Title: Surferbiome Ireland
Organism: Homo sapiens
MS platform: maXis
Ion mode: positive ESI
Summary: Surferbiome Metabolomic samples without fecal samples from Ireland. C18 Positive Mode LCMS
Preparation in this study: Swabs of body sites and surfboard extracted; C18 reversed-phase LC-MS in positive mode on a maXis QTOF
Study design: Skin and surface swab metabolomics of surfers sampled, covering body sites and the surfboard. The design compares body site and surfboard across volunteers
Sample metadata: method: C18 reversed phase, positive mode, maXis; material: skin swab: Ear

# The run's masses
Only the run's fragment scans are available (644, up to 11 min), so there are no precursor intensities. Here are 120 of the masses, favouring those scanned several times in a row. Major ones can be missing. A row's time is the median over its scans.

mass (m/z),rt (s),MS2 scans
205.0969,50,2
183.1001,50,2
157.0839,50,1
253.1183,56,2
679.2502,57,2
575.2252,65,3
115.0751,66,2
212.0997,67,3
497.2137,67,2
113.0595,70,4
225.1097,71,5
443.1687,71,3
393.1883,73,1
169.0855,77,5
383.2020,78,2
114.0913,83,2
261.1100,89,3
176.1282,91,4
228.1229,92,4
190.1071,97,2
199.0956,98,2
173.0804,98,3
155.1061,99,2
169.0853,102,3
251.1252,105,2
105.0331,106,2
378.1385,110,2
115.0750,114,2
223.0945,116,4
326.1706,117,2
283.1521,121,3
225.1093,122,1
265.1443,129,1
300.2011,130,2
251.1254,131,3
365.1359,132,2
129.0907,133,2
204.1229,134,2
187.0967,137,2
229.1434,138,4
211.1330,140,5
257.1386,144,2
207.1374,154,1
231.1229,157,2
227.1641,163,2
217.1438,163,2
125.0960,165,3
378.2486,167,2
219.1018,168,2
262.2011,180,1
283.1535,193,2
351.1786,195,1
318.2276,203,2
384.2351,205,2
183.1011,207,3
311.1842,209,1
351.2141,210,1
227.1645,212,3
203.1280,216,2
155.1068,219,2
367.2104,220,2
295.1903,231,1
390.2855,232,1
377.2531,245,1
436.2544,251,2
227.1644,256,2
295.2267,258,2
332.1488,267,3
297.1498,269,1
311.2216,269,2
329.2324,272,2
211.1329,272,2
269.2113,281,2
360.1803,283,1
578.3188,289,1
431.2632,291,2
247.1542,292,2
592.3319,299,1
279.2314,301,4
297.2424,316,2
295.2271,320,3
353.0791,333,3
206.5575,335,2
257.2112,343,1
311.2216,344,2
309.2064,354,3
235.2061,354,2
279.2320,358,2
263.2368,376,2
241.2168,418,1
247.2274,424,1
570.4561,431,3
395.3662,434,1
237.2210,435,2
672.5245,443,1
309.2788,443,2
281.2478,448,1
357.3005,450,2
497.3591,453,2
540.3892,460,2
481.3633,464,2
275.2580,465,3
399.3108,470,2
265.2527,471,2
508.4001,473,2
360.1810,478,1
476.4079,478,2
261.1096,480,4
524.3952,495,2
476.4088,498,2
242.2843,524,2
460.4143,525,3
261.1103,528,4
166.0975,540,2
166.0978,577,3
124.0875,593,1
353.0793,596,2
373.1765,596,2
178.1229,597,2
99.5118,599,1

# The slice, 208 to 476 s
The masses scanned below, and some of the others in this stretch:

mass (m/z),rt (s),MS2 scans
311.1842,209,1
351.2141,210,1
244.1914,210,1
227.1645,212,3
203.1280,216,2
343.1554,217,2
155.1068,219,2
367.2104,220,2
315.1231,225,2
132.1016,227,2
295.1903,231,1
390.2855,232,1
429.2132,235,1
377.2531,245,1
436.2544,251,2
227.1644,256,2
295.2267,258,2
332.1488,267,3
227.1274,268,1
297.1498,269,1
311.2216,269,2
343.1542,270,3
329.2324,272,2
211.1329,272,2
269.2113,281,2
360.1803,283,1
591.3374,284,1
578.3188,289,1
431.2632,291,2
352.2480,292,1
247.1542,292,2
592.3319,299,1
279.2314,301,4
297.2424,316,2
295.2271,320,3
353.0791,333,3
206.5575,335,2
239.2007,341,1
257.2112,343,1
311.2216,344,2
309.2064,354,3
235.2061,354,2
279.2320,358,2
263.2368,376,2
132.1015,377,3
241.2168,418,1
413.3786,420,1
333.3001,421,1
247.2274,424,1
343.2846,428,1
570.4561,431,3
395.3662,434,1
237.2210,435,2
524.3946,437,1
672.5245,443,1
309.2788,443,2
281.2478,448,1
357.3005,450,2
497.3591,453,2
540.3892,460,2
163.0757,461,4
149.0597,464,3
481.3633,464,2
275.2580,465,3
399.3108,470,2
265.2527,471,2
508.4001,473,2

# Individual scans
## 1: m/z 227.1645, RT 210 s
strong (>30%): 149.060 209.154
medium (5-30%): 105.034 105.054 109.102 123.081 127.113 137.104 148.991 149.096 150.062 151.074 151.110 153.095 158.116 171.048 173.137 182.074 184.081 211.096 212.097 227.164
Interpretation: Composition C13H23O3+; not identified further. A better scan would help confirm this. Some main peaks are unassigned, so the spectrum may be mixed.

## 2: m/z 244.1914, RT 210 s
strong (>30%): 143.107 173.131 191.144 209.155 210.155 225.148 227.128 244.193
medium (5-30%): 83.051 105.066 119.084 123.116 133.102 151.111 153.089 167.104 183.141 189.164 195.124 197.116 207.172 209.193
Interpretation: Tentative composition C13H26NO3+. A better scan would help confirm this. Some main peaks are unassigned, so the spectrum may be mixed.

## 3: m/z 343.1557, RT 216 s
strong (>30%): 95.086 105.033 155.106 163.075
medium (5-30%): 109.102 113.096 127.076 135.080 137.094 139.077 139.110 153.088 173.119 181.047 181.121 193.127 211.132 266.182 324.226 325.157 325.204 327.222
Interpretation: Fragment formulas: 163.075 C10H11O2+, 155.106 C9H15O2+, 135.080 C9H11O+, 109.102 C8H13+, 105.033 C7H5O+, 95.086 C7H11+. Likely formula C20H22O5 ([M+H]+, ion C20H23O5+). Estimated probability 0.81.
Structure candidates for C20H22O5 [M+H]+, most likely first:
Di(propylene glycol) dibenzoate, CC(COCC(C)OC(=O)c1ccccc1)OC(=O)c1ccccc1, p=0.40
3-(3-benzoyloxypropoxy)propyl benzoate, O=C(OCCCOCCCOC(=O)c1ccccc1)c1ccccc1, p=0.13
2-(2-benzoyloxypropoxy)propyl benzoate, CC(COC(=O)c1ccccc1)OCC(C)OC(=O)c1ccccc1, p=0.09
CCCc1cc(C(=O)Cc2ccc3c(c2)OCCCO3)c(O)cc1O, p=0.06
not listed, p=0.32

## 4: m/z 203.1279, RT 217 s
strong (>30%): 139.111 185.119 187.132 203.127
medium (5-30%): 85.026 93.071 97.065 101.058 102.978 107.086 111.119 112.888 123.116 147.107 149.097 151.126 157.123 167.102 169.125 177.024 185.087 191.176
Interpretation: Peaks explained: 157.123 C9H17O2+, 149.097 C10H13O+, 139.111 C9H15O+, 107.086 C8H11+, 97.065 C6H9O+, 93.071 C7H9+. Composition C10H19O4+; not identified further.

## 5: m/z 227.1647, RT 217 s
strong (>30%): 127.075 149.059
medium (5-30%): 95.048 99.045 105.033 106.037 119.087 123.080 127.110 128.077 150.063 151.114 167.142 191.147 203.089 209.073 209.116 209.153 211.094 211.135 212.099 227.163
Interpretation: Tentative composition C13H23O3+. A better scan would help confirm this. Some main peaks are unassigned, so the spectrum may be mixed.

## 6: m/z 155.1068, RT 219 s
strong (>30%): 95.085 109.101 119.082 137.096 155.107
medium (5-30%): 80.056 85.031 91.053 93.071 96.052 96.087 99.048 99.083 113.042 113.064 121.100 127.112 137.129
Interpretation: Composition C9H15O2+; not identified further. A better scan would help confirm this.

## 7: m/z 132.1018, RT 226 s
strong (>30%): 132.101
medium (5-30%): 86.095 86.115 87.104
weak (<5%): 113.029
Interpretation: Composition C6H14NO2+; not identified further. A better scan would help confirm this.

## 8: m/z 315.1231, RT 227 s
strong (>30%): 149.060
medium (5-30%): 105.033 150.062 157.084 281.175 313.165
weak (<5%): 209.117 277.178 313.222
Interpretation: Peaks explained: 149.060 C9H9O2+, 105.033 C7H5O+. Likely formula C18H18O5 ([M+H]+, ion C18H19O5+). Estimated probability 0.89.
Structure candidates for C18H18O5 [M+H]+, most likely first:
Diethylene glycol dibenzoate, O=C(OCCOCCOC(=O)c1ccccc1)c1ccccc1, p=0.43
not listed, p=0.57

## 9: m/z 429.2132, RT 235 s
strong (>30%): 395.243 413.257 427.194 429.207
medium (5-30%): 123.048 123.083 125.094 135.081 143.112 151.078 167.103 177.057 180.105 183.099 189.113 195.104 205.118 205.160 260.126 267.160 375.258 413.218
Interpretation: Tentative composition C21H33O9+. This ion alone may not settle the call. Some main peaks are unassigned, so the spectrum may be mixed.

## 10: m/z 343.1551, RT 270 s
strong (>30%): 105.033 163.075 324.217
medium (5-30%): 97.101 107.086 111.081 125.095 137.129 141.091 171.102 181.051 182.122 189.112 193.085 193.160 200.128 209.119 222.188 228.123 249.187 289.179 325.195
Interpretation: Peaks explained: 163.075 C10H11O2+, 105.033 C7H5O+. Likely formula C20H22O5 ([M+H]+, ion C20H23O5+). Estimated probability 0.92.
Structure candidates for C20H22O5 [M+H]+, most likely first:
Di(propylene glycol) dibenzoate, CC(COCC(C)OC(=O)c1ccccc1)OC(=O)c1ccccc1, p=0.21
2-(2-benzoyloxypropoxy)propyl benzoate, CC(COC(=O)c1ccccc1)OCC(C)OC(=O)c1ccccc1, p=0.20
3-(3-benzoyloxypropoxy)propyl benzoate, O=C(OCCCOCCCOC(=O)c1ccccc1)c1ccccc1, p=0.15
not listed, p=0.44

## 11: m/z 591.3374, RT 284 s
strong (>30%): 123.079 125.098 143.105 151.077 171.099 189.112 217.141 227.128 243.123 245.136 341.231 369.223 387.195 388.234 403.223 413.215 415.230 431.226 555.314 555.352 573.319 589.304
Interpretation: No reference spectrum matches. No formula scored well. Losses from the precursor: 2 H2O to 555.314.

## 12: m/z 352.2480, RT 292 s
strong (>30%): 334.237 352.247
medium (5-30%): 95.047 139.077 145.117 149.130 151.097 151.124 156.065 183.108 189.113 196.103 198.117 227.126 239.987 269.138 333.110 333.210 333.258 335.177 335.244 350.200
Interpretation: Fragment formulas: 334.237 C20H32NO3+, 189.113 C9H17O4+, 156.065 C7H10NO3+, 151.097 C6H15O4+. Tentative composition C20H34NO4+.

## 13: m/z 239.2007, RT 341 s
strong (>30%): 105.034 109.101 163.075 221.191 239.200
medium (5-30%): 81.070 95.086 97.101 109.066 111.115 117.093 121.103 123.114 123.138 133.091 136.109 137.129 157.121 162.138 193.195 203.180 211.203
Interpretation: Fragment formulas: 221.191 C15H25O+, 193.195 C14H25+, 109.101 C8H13+, 97.101 C7H13+, 95.086 C7H11+, 81.070 C6H9+. Composition C15H27O2+; not identified further. Some main peaks are unassigned, so the spectrum may be mixed.

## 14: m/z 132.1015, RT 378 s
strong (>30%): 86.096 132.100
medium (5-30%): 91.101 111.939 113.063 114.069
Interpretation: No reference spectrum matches. No formula scored well. Losses from the precursor: CH2O2 to 86.096. By mass alone: 86.096 C5H12N+. Often a marker: 86.096 (leucine or isoleucine immonium); isomers are possible.

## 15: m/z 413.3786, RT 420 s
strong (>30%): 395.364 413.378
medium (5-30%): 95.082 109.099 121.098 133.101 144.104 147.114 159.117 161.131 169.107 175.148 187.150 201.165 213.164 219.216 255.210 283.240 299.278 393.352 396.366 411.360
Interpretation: Assigned product ions: 213.164 C16H21+, 201.165 C15H21+. Composition C29H49O+; not identified further.

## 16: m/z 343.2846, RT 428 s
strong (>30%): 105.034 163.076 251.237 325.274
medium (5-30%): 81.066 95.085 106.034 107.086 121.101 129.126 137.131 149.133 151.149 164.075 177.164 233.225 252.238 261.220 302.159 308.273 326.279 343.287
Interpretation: Composition C20H39O4+; not identified further. Estimated probability 0.96.

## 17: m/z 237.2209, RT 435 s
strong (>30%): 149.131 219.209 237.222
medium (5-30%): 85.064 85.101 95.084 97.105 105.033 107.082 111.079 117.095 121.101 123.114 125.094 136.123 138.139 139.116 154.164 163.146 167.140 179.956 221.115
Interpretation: Assigned ions: 219.209 C16H27+, 121.101 C9H13+. Composition C16H29O+; not identified further.

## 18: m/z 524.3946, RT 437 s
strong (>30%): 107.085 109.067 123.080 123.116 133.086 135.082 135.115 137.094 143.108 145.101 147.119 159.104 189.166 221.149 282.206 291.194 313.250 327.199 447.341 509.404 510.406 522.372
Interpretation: Fragment formulas: 143.108 C8H15O2+, 107.085 C8H11+. Tentative composition C30H54NO6+.

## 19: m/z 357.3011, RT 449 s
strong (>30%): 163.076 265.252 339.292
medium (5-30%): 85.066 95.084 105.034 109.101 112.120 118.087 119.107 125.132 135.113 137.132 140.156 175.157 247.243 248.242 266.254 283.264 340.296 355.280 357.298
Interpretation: Peaks explained: 265.252 C18H33O+, 247.243 C18H31+, 137.132 C10H17+, 109.101 C8H13+. Likely formula C21H40O4 ([M+H]+, ion C21H41O4+).

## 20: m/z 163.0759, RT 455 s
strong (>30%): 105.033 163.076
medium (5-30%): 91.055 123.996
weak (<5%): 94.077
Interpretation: Likely formula C10H10O2 ([M+H]+, ion C10H11O2+). Estimated probability 0.90.
Structure candidates for C10H10O2 [M+H]+, most likely first:
Benzoylacetone, CC(=O)CC(=O)c1ccccc1, p=0.25
Allyl benzoate, C=CCOC(=O)c1ccccc1, p=0.20
1-(7-methoxycyclohepta-1,3,4,6-tetraen-1-yl)ethanone, COC1=CC=C=CC=C1C(C)=O, p=0.13
not listed, p=0.42

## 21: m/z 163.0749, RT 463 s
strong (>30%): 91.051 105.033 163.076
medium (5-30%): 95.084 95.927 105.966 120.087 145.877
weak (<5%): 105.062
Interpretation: Composition C10H11O2+; not identified further. A better scan would help confirm this.

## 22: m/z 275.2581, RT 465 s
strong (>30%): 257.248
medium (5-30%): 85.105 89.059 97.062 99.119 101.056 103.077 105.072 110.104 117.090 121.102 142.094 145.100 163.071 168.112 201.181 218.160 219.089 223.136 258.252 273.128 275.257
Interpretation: Assigned product ions: 257.248 C16H33O2+, 121.102 C9H13+. Tentative composition C16H35O3+. Estimated probability 0.59.

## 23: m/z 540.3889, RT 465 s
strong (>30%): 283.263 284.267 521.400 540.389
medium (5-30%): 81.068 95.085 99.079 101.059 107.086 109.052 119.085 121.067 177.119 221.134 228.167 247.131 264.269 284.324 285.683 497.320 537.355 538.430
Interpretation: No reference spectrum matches. No formula scored well. By mass alone: 119.085 C9H11+, 107.086 C8H11+, 95.085 C7H11+.

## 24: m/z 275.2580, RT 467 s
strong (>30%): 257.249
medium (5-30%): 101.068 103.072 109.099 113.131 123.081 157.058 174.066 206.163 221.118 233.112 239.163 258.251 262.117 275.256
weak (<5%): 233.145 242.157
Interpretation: Tentative composition C16H35O3+. A better scan would help confirm this. Some main peaks are unassigned, so the spectrum may be mixed.

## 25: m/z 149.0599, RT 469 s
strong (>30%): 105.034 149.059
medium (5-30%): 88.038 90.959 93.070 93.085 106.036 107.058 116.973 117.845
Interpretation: Fragments: 105.034 C7H5O+, 93.070 C7H9+. Likely formula C9H8O2 ([M+H]+, ion C9H9O2+).

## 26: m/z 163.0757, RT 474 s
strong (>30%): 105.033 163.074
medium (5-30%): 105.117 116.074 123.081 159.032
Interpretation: Composition C10H11O2+; not identified further. May be an in-source fragment. Estimated probability 1.00.

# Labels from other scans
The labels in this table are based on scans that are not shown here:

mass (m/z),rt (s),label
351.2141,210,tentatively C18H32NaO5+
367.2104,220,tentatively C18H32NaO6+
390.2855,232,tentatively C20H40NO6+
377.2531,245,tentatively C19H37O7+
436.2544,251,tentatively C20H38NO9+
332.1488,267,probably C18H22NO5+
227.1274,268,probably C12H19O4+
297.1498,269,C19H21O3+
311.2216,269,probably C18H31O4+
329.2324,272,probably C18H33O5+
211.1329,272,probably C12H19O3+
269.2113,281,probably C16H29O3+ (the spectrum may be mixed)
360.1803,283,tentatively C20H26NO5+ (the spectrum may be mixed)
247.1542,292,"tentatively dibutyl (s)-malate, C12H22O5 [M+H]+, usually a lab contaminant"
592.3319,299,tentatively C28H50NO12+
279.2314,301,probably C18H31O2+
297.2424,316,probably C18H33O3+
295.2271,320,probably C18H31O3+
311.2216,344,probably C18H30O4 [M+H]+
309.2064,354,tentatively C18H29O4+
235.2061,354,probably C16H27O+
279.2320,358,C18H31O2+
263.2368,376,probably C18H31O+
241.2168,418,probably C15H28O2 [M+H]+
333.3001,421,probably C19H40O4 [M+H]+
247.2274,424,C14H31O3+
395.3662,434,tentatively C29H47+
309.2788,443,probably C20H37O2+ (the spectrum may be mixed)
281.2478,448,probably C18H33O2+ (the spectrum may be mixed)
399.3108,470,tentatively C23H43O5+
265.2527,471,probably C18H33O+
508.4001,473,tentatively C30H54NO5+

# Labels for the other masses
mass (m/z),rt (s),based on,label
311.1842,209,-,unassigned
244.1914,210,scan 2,tentatively C13H26NO3+ (the spectrum may be mixed)
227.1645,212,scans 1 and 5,probably C13H23O3+ (the spectrum may be mixed)
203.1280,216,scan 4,probably C10H19O4+
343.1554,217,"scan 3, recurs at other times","probably C20H22O5 [M+H]+ (perhaps background, or a peak's tail)"
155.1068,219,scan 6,probably C9H15O2+
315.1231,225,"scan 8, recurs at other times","probably C18H18O5 [M+H]+ (perhaps background, or a peak's tail)"
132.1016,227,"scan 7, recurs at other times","probably C6H14NO2+ (perhaps background, or a peak's tail)"
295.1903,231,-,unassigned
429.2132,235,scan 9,tentatively C21H33O9+ (the spectrum may be mixed)
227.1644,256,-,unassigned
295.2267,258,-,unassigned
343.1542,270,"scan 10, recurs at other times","probably C20H22O5 [M+H]+ (perhaps background, or a peak's tail)"
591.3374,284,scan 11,unassigned
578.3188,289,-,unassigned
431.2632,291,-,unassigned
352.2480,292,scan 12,tentatively C20H34NO4+
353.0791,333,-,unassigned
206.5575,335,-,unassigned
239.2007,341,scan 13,probably C15H27O2+ (the spectrum may be mixed)
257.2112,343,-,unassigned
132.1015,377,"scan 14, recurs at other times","unassigned (perhaps background, or a peak's tail)"
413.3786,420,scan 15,probably C29H49O+
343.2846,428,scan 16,C20H39O4+
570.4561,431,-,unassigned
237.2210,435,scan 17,probably C16H29O+
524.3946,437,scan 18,tentatively C30H54NO6+
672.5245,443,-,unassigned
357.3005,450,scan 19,probably C21H40O4 [M+H]+
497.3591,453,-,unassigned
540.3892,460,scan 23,unassigned
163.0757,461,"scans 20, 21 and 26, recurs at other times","probably C10H10O2 [M+H]+ (perhaps background, or a peak's tail)"
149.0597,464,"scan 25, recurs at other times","probably C9H8O2 [M+H]+ (perhaps background, or a peak's tail)"
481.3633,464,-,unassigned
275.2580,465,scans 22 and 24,tentatively C16H35O3+